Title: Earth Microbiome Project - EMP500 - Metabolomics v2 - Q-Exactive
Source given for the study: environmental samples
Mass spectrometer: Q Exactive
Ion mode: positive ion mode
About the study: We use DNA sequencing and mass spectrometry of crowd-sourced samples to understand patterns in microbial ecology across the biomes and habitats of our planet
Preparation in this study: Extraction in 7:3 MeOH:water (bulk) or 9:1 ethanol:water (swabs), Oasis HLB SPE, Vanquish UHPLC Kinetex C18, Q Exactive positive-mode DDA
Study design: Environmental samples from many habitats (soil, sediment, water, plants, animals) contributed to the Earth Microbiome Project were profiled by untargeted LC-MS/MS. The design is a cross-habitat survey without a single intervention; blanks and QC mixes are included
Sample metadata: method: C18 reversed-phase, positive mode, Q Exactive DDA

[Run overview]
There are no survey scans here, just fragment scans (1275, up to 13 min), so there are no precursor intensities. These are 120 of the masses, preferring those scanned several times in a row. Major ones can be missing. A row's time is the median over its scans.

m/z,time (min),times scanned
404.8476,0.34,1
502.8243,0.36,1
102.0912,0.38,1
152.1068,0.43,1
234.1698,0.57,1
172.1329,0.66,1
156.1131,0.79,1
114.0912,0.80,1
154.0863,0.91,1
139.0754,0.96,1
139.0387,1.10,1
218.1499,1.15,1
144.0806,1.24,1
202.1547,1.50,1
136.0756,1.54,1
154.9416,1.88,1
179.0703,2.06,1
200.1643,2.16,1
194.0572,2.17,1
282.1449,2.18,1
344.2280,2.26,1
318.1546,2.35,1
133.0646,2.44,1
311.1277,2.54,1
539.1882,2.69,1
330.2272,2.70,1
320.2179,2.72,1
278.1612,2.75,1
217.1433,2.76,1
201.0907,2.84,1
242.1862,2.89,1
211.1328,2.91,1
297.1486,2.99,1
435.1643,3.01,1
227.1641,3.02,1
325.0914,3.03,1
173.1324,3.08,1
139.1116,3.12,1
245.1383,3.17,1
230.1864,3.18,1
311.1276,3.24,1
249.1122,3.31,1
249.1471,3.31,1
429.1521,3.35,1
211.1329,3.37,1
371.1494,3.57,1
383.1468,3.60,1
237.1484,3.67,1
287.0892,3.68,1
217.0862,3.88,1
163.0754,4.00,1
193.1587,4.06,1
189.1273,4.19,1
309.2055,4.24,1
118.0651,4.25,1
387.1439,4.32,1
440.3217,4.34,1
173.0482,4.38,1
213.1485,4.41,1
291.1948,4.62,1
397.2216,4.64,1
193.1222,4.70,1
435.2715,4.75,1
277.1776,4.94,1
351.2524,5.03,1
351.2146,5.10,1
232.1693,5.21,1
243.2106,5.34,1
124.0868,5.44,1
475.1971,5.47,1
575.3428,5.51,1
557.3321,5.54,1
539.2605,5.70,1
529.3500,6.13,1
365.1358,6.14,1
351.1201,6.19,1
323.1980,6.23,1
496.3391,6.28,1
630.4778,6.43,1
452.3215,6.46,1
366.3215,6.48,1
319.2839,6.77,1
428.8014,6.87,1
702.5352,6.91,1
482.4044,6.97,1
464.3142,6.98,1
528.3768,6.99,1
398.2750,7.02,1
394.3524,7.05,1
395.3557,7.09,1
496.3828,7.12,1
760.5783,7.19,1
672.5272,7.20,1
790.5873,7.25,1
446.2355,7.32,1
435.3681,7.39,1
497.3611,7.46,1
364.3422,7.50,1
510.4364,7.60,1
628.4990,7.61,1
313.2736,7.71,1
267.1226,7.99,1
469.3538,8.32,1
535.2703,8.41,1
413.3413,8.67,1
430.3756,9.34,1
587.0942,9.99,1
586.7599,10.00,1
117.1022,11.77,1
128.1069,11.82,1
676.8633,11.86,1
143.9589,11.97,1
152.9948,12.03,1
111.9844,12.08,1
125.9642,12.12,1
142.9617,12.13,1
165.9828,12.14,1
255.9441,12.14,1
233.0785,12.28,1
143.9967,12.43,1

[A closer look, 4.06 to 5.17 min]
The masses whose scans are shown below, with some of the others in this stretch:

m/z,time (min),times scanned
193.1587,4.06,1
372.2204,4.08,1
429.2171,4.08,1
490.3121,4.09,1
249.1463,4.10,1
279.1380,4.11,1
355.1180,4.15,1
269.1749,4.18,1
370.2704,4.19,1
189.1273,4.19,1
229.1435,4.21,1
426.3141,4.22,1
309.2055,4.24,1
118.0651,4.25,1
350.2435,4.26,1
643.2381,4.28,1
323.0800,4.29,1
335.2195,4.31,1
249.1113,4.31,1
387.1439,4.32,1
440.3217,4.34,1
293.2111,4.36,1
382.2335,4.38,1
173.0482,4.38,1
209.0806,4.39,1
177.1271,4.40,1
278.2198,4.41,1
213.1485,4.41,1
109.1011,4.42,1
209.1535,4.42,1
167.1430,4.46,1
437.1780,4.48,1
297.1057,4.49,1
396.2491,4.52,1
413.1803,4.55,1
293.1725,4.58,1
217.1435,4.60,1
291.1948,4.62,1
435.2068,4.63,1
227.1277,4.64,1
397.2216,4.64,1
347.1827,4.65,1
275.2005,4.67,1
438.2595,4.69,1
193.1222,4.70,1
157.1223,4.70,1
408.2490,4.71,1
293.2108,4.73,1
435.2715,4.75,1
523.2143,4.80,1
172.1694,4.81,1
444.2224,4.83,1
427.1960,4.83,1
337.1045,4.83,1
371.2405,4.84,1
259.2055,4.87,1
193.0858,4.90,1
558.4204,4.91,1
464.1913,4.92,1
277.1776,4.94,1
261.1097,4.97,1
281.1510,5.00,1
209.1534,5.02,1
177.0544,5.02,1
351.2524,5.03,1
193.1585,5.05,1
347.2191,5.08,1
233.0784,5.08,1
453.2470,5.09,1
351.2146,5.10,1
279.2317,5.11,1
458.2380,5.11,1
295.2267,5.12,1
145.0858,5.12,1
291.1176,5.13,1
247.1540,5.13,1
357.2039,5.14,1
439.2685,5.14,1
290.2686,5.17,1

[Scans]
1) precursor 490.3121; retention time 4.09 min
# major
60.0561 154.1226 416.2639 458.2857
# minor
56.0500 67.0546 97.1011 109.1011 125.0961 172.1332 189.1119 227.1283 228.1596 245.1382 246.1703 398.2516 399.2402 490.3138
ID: Ion C23H44N3O8+, likely [M+H]+ of C23H43N3O8; structure open.
Assigned peaks:
490.3138 = C23H44N3O8+ precursor
458.2857 = C22H40N3O7+ loss of CH4O
416.2639 = C21H38NO7+ loss of C2H6N2O
246.1703 = C12H24NO4+
245.1382 = C12H21O5+
228.1596 = C12H22NO3+
227.1283 = C12H19O4+
189.1119 = C9H17O4+
172.1332 = C9H18NO2+
154.1226 = C9H16NO+
125.0961 = C8H13O+
109.1011 = C8H13+
97.1011 = C7H13+
67.0546 = C5H7+
56.0500 = C3H6N+

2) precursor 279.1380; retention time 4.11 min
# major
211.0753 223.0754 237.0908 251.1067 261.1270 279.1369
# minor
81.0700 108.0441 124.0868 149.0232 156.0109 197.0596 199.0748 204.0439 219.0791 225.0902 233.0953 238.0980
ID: Composition C19H19O2+; not identified further.
Assigned peaks:
279.1369 = C19H19O2+ precursor
261.1270 = C19H17O+ loss of H2O
251.1067 = C17H15O2+ loss of C2H4
238.0980 = C16H14O2+•
237.0908 = C16H13O2+ loss of C3H6
233.0953 = C17H13O+ loss of C2H6O
225.0902 = C15H13O2+ loss of C4H6
223.0754 = C15H11O2+ loss of C4H8
211.0753 = C14H11O2+ loss of C5H8
199.0748 = C13H11O2+ loss of C6H8
197.0596 = C13H9O2+ loss of C6H10
81.0700 = C6H9+ loss of C13H10O2

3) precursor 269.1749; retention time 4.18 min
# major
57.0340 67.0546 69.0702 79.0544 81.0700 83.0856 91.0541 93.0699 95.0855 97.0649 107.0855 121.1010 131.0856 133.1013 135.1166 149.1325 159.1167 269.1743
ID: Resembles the [M+H-H2O]+ spectrum of Dodecanedioic acid (O=C(O)CCCCCCCCCCC(=O)O, m/z 213.1485); the precursor differs by +C3H4O. Ion formula C15H25O4+. The link is tentative.
Assigned peaks:
269.1743 = C15H25O4+ precursor
159.1167 = C12H15+
149.1325 = C11H17+ loss of C4H8O4
135.1166 = C10H15+ loss of C5H10O4
133.1013 = C10H13+ loss of C5H12O4
131.0856 = C10H11+
121.1010 = C9H13+ loss of C6H12O4
107.0855 = C8H11+ loss of C7H14O4
97.0649 = C6H9O+ loss of C9H16O3
95.0855 = C7H11+ loss of C8H14O4
93.0699 = C7H9+ loss of C8H16O4
91.0541 = C7H7+ loss of C8H18O4
83.0856 = C6H11+ loss of C9H14O4
81.0700 = C6H9+ loss of C9H16O4
79.0544 = C6H7+ loss of C9H18O4
69.0702 = C5H9+
67.0546 = C5H7+
57.0340 = C3H5O+

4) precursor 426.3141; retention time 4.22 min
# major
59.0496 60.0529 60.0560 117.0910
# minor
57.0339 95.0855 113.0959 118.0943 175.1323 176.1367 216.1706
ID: PPG (7), CC(O)COC(C)COC(C)COC(C)COC(C)COC(C)COC(C)CO; C21H44O8, [M+H]+. No standard was run. What was isolated is the M+1 isotope of that ion.

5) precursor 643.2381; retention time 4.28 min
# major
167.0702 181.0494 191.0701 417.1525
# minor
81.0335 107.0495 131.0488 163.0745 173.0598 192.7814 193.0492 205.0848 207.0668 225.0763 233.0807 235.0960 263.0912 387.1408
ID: Tentative: HDPP-syringaresinol (C33H38O13, [M+H]+), COc1cc(C(=O)C(CO)Oc2c(OC)cc(C3OCC4C(c5cc(OC)c(O)c(OC)c5)OCC34)cc2OC)cc(OC)c1O, or a close isomer.
Assigned peaks:
263.0912 = C14H15O5+
235.0960 = C13H15O4+
233.0807 = C13H13O4+
225.0763 = C11H13O5+
205.0848 = C12H13O3+
191.0701 = C11H11O3+
181.0494 = C9H9O4+
173.0598 = C11H9O2+
167.0702 = C9H11O3+
163.0745 = C10H11O2+
131.0488 = C9H7O+
107.0495 = C7H7O+
81.0335 = C5H5O+

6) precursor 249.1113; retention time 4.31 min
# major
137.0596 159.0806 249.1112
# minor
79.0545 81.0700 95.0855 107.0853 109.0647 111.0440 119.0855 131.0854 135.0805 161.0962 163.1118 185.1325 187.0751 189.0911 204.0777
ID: Composition C14H17O4+; not identified further. Possibly formed in the source.
Assigned peaks:
249.1112 = C14H17O4+ precursor
204.0777 = C12H12O3+•
189.0911 = C12H13O2+ loss of C2H4O2
187.0751 = C12H11O2+ loss of C2H6O2
163.1118 = C11H15O+ loss of C3H2O3
161.0962 = C11H13O+ loss of C3H4O3
159.0806 = C11H11O+ loss of C3H6O3
137.0596 = C8H9O2+ loss of C6H8O2
135.0805 = C9H11O+ loss of C5H6O3
131.0854 = C10H11+ loss of C4H6O4
119.0855 = C9H11+ loss of C5H6O4
111.0440 = C6H7O2+ loss of C8H10O2
109.0647 = C7H9O+ loss of C7H8O3
107.0853 = C8H11+ loss of C6H6O4
95.0855 = C7H11+ loss of C7H6O4
81.0700 = C6H9+ loss of C8H8O4
79.0545 = C6H7+ loss of C8H10O4

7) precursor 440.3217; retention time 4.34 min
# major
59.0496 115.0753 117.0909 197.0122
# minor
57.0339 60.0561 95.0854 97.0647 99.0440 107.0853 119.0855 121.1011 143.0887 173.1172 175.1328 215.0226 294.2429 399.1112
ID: Ion C21H46NO8+, likely [M+NH4]+ of C21H42O8; structure open.
Assigned peaks:
294.2429 = C18H32NO2+
175.1328 = C9H19O3+
173.1172 = C9H17O3+
121.1011 = C9H13+
119.0855 = C9H11+
117.0909 = C6H13O2+
115.0753 = C6H11O2+
107.0853 = C8H11+
99.0440 = C5H7O2+
97.0647 = C6H9O+
95.0854 = C7H11+
59.0496 = C3H7O+
57.0339 = C3H5O+
Possible structures for C21H42O8 [M+NH4]+ (probability):
CC(O)COC(C)COC(C)COC(C)COC(C)COC(C)COCC1CO1 (in silico), p=10%
CC(=O)COC(C)COC(C)COC(C)COC(C)COC(C)COC(C)CO (in silico), p=3%
not listed, p=87%

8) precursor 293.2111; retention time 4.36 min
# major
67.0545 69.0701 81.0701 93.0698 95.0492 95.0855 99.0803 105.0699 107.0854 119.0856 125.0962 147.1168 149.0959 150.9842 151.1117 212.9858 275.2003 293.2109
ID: Composition C18H29O3+; not identified further.
Assigned peaks:
293.2109 = C18H29O3+ precursor
275.2003 = C18H27O2+ loss of H2O
151.1117 = C10H15O+ loss of C8H14O2
149.0959 = C10H13O+ loss of C8H16O2
147.1168 = C11H15+ loss of C7H14O3
125.0962 = C8H13O+ loss of C10H16O2
119.0856 = C9H11+ loss of C9H18O3
107.0854 = C8H11+ loss of C10H18O3
105.0699 = C8H9+ loss of C10H20O3
99.0803 = C6H11O+ loss of C12H18O2
95.0855 = C7H11+ loss of C11H18O3
95.0492 = C6H7O+ loss of C12H22O2
93.0698 = C7H9+
81.0701 = C6H9+
69.0701 = C5H9+
67.0545 = C5H7+

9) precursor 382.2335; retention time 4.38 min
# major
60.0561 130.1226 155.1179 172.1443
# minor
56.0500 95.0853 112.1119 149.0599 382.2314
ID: Ion C19H32N3O5+; neutral C19H31N3O5, RDBE 6; structure open.
Assigned peaks:
382.2314 = C19H32N3O5+ precursor
172.1443 = C8H18N3O+
155.1179 = C8H15N2O+
149.0599 = C9H9O2+
130.1226 = C7H16NO+
112.1119 = C7H14N+
95.0853 = C7H11+
56.0500 = C3H6N+

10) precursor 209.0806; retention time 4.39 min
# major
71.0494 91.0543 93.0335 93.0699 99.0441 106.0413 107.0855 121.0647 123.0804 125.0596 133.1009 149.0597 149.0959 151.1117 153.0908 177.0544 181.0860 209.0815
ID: Composition C11H13O4+; not identified further.
Assigned peaks:
209.0815 = C11H13O4+ precursor
181.0860 = C10H13O3+ loss of CO
177.0544 = C10H9O3+ loss of CH4O
153.0908 = C9H13O2+ loss of C2O2
149.0597 = C9H9O2+ loss of C2H4O2
125.0596 = C7H9O2+ loss of C4H4O2
123.0804 = C8H11O+ loss of C3H2O3
121.0647 = C8H9O+ loss of C3H4O3
107.0855 = C8H11+ loss of C3H2O4
106.0413 = C7H6O+•
99.0441 = C5H7O2+ loss of C6H6O2
93.0699 = C7H9+ loss of C4H4O4
93.0335 = C6H5O+ loss of C5H8O3
91.0543 = C7H7+ loss of C4H6O4
71.0494 = C4H7O+ loss of C7H6O3

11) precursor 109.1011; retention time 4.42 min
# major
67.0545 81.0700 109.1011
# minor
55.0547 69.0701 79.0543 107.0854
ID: Composition C8H13+; not identified further.
Assigned peaks:
109.1011 = C8H13+ precursor
81.0700 = C6H9+ loss of C2H4
79.0543 = C6H7+ loss of C2H6
67.0545 = C5H7+ loss of C3H6
55.0547 = C4H7+ loss of C4H6

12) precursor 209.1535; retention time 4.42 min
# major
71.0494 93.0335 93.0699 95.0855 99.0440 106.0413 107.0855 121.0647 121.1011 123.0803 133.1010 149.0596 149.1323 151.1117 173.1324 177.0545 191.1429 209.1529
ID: Composition C13H21O2+; not identified further.
Assigned peaks:
209.1529 = C13H21O2+ precursor
191.1429 = C13H19O+ loss of H2O
173.1324 = C13H17+ loss of 2 H2O
151.1117 = C10H15O+ loss of C3H6O
149.1323 = C11H17+ loss of C2H4O2
133.1010 = C10H13+ loss of C3H8O2
123.0803 = C8H11O+ loss of C5H10O
121.1011 = C9H13+ loss of C4H8O2
121.0647 = C8H9O+ loss of C5H12O
107.0855 = C8H11+ loss of C5H10O2
106.0413 = C7H6O+•
99.0440 = C5H7O2+ loss of C8H14
95.0855 = C7H11+ loss of C6H10O2
93.0699 = C7H9+ loss of C6H12O2
93.0335 = C6H5O+ loss of C7H16O
71.0494 = C4H7O+ loss of C9H14O

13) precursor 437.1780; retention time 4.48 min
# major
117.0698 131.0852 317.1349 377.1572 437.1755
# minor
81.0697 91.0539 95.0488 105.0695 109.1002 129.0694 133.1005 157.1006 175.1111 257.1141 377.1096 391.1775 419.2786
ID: Ion C20H30NaO9+, likely [M+Na]+ of C20H30O9; structure open.
Assigned peaks:
437.1755 = C20H30NaO9+ precursor
377.1572 = C18H26NaO7+ loss of C2H4O2
317.1349 = C16H22NaO5+ loss of C4H8O4
257.1141 = C14H18NaO3+ loss of C6H12O6
175.1111 = C12H15O+
157.1006 = C12H13+
133.1005 = C10H13+
131.0852 = C10H11+
129.0694 = C10H9+
117.0698 = C9H9+
109.1002 = C8H13+
105.0695 = C8H9+
95.0488 = C6H7O+
91.0539 = C7H7+
81.0697 = C6H9+

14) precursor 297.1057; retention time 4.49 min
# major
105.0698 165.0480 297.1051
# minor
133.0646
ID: Tentative composition C17H17N2OS+.
Assigned peaks:
297.1051 = C17H17N2OS+ precursor
165.0480 = C8H9N2S+ loss of C9H8O
133.0646 = C9H9O+ loss of C8H8N2S
105.0698 = C8H9+ loss of C9H8N2OS

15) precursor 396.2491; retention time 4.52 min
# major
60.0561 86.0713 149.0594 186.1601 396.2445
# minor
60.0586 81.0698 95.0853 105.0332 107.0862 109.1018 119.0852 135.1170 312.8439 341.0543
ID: Tentative composition C20H34N3O5+.
Assigned peaks:
396.2445 = C20H34N3O5+ precursor
186.1601 = C9H20N3O+
149.0594 = C9H9O2+
135.1170 = C10H15+
119.0852 = C9H11+
109.1018 = C8H13+
107.0862 = C8H11+
105.0332 = C7H5O+
95.0853 = C7H11+
86.0713 = C3H8N3+
81.0698 = C6H9+

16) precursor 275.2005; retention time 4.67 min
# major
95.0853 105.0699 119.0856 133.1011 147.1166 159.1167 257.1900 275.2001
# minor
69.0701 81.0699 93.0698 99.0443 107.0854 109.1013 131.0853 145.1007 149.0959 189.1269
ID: Composition C18H27O2+; not identified further. Class: Fatty Acyls.
Assigned peaks:
275.2001 = C18H27O2+ precursor
257.1900 = C18H25O+ loss of H2O
189.1269 = C13H17O+ loss of C5H10O
159.1167 = C12H15+ loss of C6H12O2
149.0959 = C10H13O+ loss of C8H14O
147.1166 = C11H15+ loss of C7H12O2
145.1007 = C11H13+ loss of C7H14O2
133.1011 = C10H13+ loss of C8H14O2
131.0853 = C10H11+ loss of C8H16O2
119.0856 = C9H11+ loss of C9H16O2
109.1013 = C8H13+ loss of C10H14O2
107.0854 = C8H11+ loss of C10H16O2
105.0699 = C8H9+ loss of C10H18O2
99.0443 = C5H7O2+ loss of C13H20
95.0853 = C7H11+ loss of C11H16O2
93.0698 = C7H9+ loss of C11H18O2
81.0699 = C6H9+ loss of C12H18O2
69.0701 = C5H9+

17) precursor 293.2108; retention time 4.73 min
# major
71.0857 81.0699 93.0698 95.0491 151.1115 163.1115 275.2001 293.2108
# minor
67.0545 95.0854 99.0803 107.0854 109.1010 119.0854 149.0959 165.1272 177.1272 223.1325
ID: Composition C18H29O3+; not identified further.
Assigned peaks:
293.2108 = C18H29O3+ precursor
275.2001 = C18H27O2+ loss of H2O
223.1325 = C13H19O3+ loss of C5H10
177.1272 = C12H17O+ loss of C6H12O2
165.1272 = C11H17O+ loss of C7H12O2
163.1115 = C11H15O+ loss of C7H14O2
151.1115 = C10H15O+ loss of C8H14O2
149.0959 = C10H13O+ loss of C8H16O2
119.0854 = C9H11+ loss of C9H18O3
109.1010 = C8H13+ loss of C10H16O3
107.0854 = C8H11+ loss of C10H18O3
99.0803 = C6H11O+ loss of C12H18O2
95.0854 = C7H11+ loss of C11H18O3
95.0491 = C6H7O+ loss of C12H22O2
93.0698 = C7H9+
81.0699 = C6H9+
71.0857 = C5H11+
67.0545 = C5H7+

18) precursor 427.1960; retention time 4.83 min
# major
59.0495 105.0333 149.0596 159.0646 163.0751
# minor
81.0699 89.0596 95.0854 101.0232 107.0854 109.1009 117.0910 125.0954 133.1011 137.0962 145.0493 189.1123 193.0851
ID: Tentative composition C21H31O9+. Another ion of the same compound would help confirm this.
Assigned peaks:
193.0851 = C11H13O3+
189.1123 = C9H17O4+
163.0751 = C10H11O2+
159.0646 = C7H11O4+
149.0596 = C9H9O2+
145.0493 = C6H9O4+
137.0962 = C9H13O+
133.1011 = C10H13+
125.0954 = C8H13O+
117.0910 = C6H13O2+
109.1009 = C8H13+
107.0854 = C8H11+
105.0333 = C7H5O+
101.0232 = C4H5O3+
95.0854 = C7H11+
89.0596 = C4H9O2+
81.0699 = C6H9+
59.0495 = C3H7O+

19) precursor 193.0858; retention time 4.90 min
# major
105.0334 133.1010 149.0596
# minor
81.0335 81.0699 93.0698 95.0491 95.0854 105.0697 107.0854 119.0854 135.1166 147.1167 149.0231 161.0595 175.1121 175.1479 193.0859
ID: Composition C11H13O3+; not identified further.
Assigned peaks:
193.0859 = C11H13O3+ precursor
161.0595 = C10H9O2+ loss of CH4O
149.0596 = C9H9O2+ loss of C2H4O
149.0231 = C8H5O3+ loss of C3H8
119.0854 = C9H11+ loss of C2H2O3
107.0854 = C8H11+ loss of C3H2O3
105.0697 = C8H9+ loss of C3H4O3
105.0334 = C7H5O+ loss of C4H8O2
95.0854 = C7H11+ loss of C4H2O3
95.0491 = C6H7O+ loss of C5H6O2
93.0698 = C7H9+ loss of C4H4O3
81.0699 = C6H9+ loss of C5H4O3
81.0335 = C5H5O+ loss of C6H8O2

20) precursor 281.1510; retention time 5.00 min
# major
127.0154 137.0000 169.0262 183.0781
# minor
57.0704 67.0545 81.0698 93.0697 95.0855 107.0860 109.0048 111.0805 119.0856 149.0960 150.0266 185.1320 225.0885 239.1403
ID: Composition C17H22NaO2+; not identified further. Another ion of the same compound would help confirm this.
Assigned peaks:
239.1403 = C15H20NaO+ loss of C2H2O
225.0885 = C13H14NaO2+ loss of C4H8
183.0781 = C11H12NaO+ loss of C6H10O
169.0262 = C9H6NaO2+ loss of C8H16
127.0154 = C7H4NaO+ loss of C10H18O
95.0855 = C7H11+ loss of C10H11NaO2
93.0697 = C7H9+ loss of C10H13NaO2
81.0698 = C6H9+

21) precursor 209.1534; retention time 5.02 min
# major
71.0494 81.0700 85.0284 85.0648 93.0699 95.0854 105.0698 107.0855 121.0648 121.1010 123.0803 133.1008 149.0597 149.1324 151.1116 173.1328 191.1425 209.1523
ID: Composition C13H21O2+; not identified further.
Assigned peaks:
209.1523 = C13H21O2+ precursor
191.1425 = C13H19O+ loss of H2O
173.1328 = C13H17+ loss of 2 H2O
151.1116 = C10H15O+ loss of C3H6O
149.1324 = C11H17+ loss of C2H4O2
133.1008 = C10H13+ loss of C3H8O2
123.0803 = C8H11O+ loss of C5H10O
121.1010 = C9H13+ loss of C4H8O2
121.0648 = C8H9O+ loss of C5H12O
107.0855 = C8H11+ loss of C5H10O2
105.0698 = C8H9+ loss of C5H12O2
95.0854 = C7H11+ loss of C6H10O2
93.0699 = C7H9+ loss of C6H12O2
85.0648 = C5H9O+ loss of C8H12O
85.0284 = C4H5O2+ loss of C9H16
81.0700 = C6H9+ loss of C7H12O2
71.0494 = C4H7O+ loss of C9H14O

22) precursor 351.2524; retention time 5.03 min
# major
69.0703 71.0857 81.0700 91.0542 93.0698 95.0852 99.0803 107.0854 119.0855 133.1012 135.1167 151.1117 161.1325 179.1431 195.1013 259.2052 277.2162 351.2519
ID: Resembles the [M+H]+ spectrum of FA 18:3;O (m/z 295.2268); the precursor differs by +C3H4O. Likely C21H34O4, observed as [M+H]+. Treat the relationship as a lead only.
Assigned peaks:
351.2519 = C21H35O4+ precursor
277.2162 = C18H29O2+ loss of C3H6O2
179.1431 = C12H19O+ loss of C9H16O3
161.1325 = C12H17+ loss of C9H18O4
151.1117 = C10H15O+
135.1167 = C10H15+
133.1012 = C10H13+
119.0855 = C9H11+
107.0854 = C8H11+
99.0803 = C6H11O+
95.0852 = C7H11+
93.0698 = C7H9+
91.0542 = C7H7+
81.0700 = C6H9+
71.0857 = C5H11+
69.0703 = C5H9+

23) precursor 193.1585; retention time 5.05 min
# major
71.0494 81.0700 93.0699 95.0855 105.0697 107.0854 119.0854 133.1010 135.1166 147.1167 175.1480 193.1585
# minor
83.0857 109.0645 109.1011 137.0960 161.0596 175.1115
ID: Composition C13H21O+; not identified further.
Assigned peaks:
193.1585 = C13H21O+ precursor
175.1480 = C13H19+ loss of H2O
147.1167 = C11H15+ loss of C2H6O
137.0960 = C9H13O+ loss of C4H8
135.1166 = C10H15+ loss of C3H6O
133.1010 = C10H13+ loss of C3H8O
119.0854 = C9H11+ loss of C4H10O
109.1011 = C8H13+ loss of C5H8O
109.0645 = C7H9O+ loss of C6H12
107.0854 = C8H11+ loss of C5H10O
105.0697 = C8H9+ loss of C5H12O
95.0855 = C7H11+ loss of C6H10O
93.0699 = C7H9+ loss of C6H12O
83.0857 = C6H11+ loss of C7H10O
81.0700 = C6H9+ loss of C7H12O
71.0494 = C4H7O+ loss of C9H14

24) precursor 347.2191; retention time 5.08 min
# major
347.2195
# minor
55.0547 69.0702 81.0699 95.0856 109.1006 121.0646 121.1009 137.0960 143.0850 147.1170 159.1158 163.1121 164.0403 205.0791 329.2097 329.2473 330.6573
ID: Composition C19H32NaO4+; not identified further. Another ion of the same compound would help confirm this.
Assigned peaks:
347.2195 = C19H32NaO4+ precursor
163.1121 = C11H15O+ loss of C8H17NaO3
159.1158 = C12H15+
147.1170 = C11H15+
143.0850 = C11H11+
137.0960 = C9H13O+
121.1009 = C9H13+
121.0646 = C8H9O+
109.1006 = C8H13+
95.0856 = C7H11+
81.0699 = C6H9+
69.0702 = C5H9+
55.0547 = C4H7+

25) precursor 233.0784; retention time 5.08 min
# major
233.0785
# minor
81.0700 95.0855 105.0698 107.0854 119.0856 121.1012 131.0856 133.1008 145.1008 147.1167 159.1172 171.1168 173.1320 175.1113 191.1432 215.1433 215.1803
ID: Tentative composition C11H14NaO4+.
Assigned peaks:
233.0785 = C11H14NaO4+ precursor
131.0856 = C10H11+ loss of CH3NaO4
121.1012 = C9H13+ loss of C2HNaO4
119.0856 = C9H11+ loss of C2H3NaO4
107.0854 = C8H11+ loss of C3H3NaO4
105.0698 = C8H9+ loss of C3H5NaO4
95.0855 = C7H11+ loss of C4H3NaO4
81.0700 = C6H9+ loss of C5H5NaO4

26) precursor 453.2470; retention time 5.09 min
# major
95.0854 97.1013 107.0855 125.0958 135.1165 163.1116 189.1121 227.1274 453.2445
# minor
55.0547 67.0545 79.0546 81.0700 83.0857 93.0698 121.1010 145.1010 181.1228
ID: Possibly a dimer of the ion at 227.1274. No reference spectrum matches. Candidate ion formulas, none certain: C24H37O8+ 0.30. Low-mass fragments fit 163.1116 C11H15O+, 145.1010 C11H13+, 135.1165 C10H15+, 125.0958 C8H13O+, 121.1010 C9H13+, 107.0855 C8H11+, 97.1013 C7H13+, 95.0854 C7H11+, 93.0698 C7H9+, 83.0857 C6H11+, 81.0700 C6H9+, 79.0546 C6H7+, 67.0545 C5H7+, 55.0547 C4H7+.

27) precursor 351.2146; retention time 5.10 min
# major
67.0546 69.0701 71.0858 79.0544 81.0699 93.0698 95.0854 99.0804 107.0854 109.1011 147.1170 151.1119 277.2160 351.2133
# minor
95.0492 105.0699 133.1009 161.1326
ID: Ion C18H32NaO5+, likely [M+Na]+ of C18H32O5; structure open. Class: Fatty Acyls. A better scan would help confirm this.
Assigned peaks:
351.2133 = C18H32NaO5+ precursor
277.2160 = C18H29O2+
161.1326 = C12H17+
151.1119 = C10H15O+
147.1170 = C11H15+
133.1009 = C10H13+
109.1011 = C8H13+
107.0854 = C8H11+
105.0699 = C8H9+
99.0804 = C6H11O+
95.0854 = C7H11+
95.0492 = C6H7O+
93.0698 = C7H9+
81.0699 = C6H9+
79.0544 = C6H7+
71.0858 = C5H11+
69.0701 = C5H9+
67.0546 = C5H7+

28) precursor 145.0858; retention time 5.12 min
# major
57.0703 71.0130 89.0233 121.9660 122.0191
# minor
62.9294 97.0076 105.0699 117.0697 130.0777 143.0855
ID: Ion C7H13O3+, likely [M+H]+ of C7H12O3; structure open.
Assigned peaks:
89.0233 = C3H5O3+ loss of C4H8
71.0130 = C3H3O2+ loss of C4H10O
57.0703 = C4H9+ loss of C3H4O3
Possible structures for C7H12O3 [M+H]+ (probability):
butyl 3-oxopropanoate, CCCCOC(=O)CC=O, p=18%
not listed, p=82%

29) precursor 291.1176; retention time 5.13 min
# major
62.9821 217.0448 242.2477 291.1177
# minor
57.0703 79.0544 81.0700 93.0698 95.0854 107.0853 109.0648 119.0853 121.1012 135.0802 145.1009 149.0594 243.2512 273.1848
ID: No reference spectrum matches. No formula scored well. Low-mass fragments fit 145.1009 C11H13+, 135.0802 C9H11O+, 121.1012 C9H13+, 119.0853 C9H11+, 109.0648 C7H9O+, 107.0853 C8H11+, 95.0854 C7H11+, 93.0698 C7H9+, 81.0700 C6H9+, 79.0544 C6H7+, 57.0703 C4H9+.

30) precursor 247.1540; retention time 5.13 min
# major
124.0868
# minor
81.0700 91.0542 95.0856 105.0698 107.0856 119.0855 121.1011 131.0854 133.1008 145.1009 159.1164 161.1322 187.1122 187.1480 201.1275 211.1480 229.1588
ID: Composition C12H23O5+; not identified further. A better scan would help confirm this.

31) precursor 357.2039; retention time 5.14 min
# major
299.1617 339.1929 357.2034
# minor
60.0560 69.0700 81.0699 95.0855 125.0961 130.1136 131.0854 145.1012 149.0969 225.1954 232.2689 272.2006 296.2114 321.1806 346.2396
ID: Tentative composition C20H30NaO4+.
Assigned peaks:
357.2034 = C20H30NaO4+ precursor
339.1929 = C20H28NaO3+ loss of H2O
299.1617 = C17H24NaO3+ loss of C3H6O
296.2114 = C19H29NaO+•
149.0969 = C10H13O+
145.1012 = C11H13+
131.0854 = C10H11+
125.0961 = C8H13O+
95.0855 = C7H11+
81.0699 = C6H9+
69.0700 = C5H9+

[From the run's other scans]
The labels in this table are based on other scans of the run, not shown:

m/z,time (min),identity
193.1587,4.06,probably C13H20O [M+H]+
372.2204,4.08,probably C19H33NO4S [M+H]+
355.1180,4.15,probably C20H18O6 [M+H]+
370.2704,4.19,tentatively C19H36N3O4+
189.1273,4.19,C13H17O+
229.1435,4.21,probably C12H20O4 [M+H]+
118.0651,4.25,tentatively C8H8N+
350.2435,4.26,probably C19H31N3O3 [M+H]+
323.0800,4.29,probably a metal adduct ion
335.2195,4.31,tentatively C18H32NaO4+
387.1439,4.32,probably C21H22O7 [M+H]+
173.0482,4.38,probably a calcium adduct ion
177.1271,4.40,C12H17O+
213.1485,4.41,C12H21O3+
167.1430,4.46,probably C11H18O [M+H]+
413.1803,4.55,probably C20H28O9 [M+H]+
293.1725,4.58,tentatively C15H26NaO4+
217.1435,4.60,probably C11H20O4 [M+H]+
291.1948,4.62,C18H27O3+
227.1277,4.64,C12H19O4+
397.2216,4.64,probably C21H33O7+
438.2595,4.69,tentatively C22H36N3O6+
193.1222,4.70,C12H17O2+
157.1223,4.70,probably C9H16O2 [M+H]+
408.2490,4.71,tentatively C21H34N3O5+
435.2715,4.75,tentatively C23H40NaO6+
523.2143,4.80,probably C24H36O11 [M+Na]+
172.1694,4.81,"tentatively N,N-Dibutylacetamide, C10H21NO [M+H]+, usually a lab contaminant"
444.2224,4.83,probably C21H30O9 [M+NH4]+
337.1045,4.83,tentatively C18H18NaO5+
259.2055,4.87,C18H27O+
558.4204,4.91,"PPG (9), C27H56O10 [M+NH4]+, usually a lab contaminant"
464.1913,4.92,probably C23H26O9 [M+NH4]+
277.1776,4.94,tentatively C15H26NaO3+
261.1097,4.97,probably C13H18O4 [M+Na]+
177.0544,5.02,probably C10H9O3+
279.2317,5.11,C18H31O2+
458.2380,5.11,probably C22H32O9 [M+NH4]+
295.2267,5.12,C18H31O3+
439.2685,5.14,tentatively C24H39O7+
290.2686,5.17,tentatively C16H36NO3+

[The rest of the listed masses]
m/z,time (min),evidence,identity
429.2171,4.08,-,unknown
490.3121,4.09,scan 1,probably C23H43N3O8 [M+H]+
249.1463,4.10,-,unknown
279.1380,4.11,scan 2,C19H19O2+
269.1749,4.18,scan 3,C15H25O4+
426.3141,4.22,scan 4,perhaps an isotope peak of C21H45O8+
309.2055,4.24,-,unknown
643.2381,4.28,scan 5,"tentatively HDPP-syringaresinol or an isomer, C33H38O13 [M+H]+"
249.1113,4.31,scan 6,probably C14H17O4+
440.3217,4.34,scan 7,probably C21H42O8 [M+NH4]+
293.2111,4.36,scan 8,C18H29O3+
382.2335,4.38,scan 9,C19H32N3O5+
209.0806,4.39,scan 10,C11H13O4+
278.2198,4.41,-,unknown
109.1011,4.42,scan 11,C8H13+
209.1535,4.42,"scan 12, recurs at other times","C13H21O2+ (perhaps background, or a peak's tail)"
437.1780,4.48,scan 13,probably C20H30O9 [M+Na]+
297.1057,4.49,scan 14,tentatively C17H17N2OS+
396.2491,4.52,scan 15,tentatively C20H34N3O5+
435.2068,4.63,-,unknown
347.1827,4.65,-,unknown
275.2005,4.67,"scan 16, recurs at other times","C18H27O2+ (perhaps background, or a peak's tail)"
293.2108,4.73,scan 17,C18H29O3+
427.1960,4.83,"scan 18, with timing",probably [M+H]+ of the molecule that gives 444.2224 (C21H30O9)
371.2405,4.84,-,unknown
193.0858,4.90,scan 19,C11H13O3+
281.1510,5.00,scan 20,probably C17H22NaO2+
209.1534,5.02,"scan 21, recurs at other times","C13H21O2+ (perhaps background, or a peak's tail)"
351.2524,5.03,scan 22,probably C21H34O4 [M+H]+
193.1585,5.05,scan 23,C13H21O+
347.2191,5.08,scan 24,probably C19H32NaO4+
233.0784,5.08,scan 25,tentatively C11H14NaO4+
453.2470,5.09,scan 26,unknown
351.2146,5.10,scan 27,probably C18H32O5 [M+Na]+
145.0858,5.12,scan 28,probably C7H12O3 [M+H]+
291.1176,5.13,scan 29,unknown
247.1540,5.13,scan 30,probably C12H23O5+
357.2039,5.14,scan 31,tentatively C20H30NaO4+

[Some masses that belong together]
- At 4.83 min, 2 masses probably come from one molecule, C21H30O9: 444.2224 [M+NH4]+ and 427.1960 [M+H]+.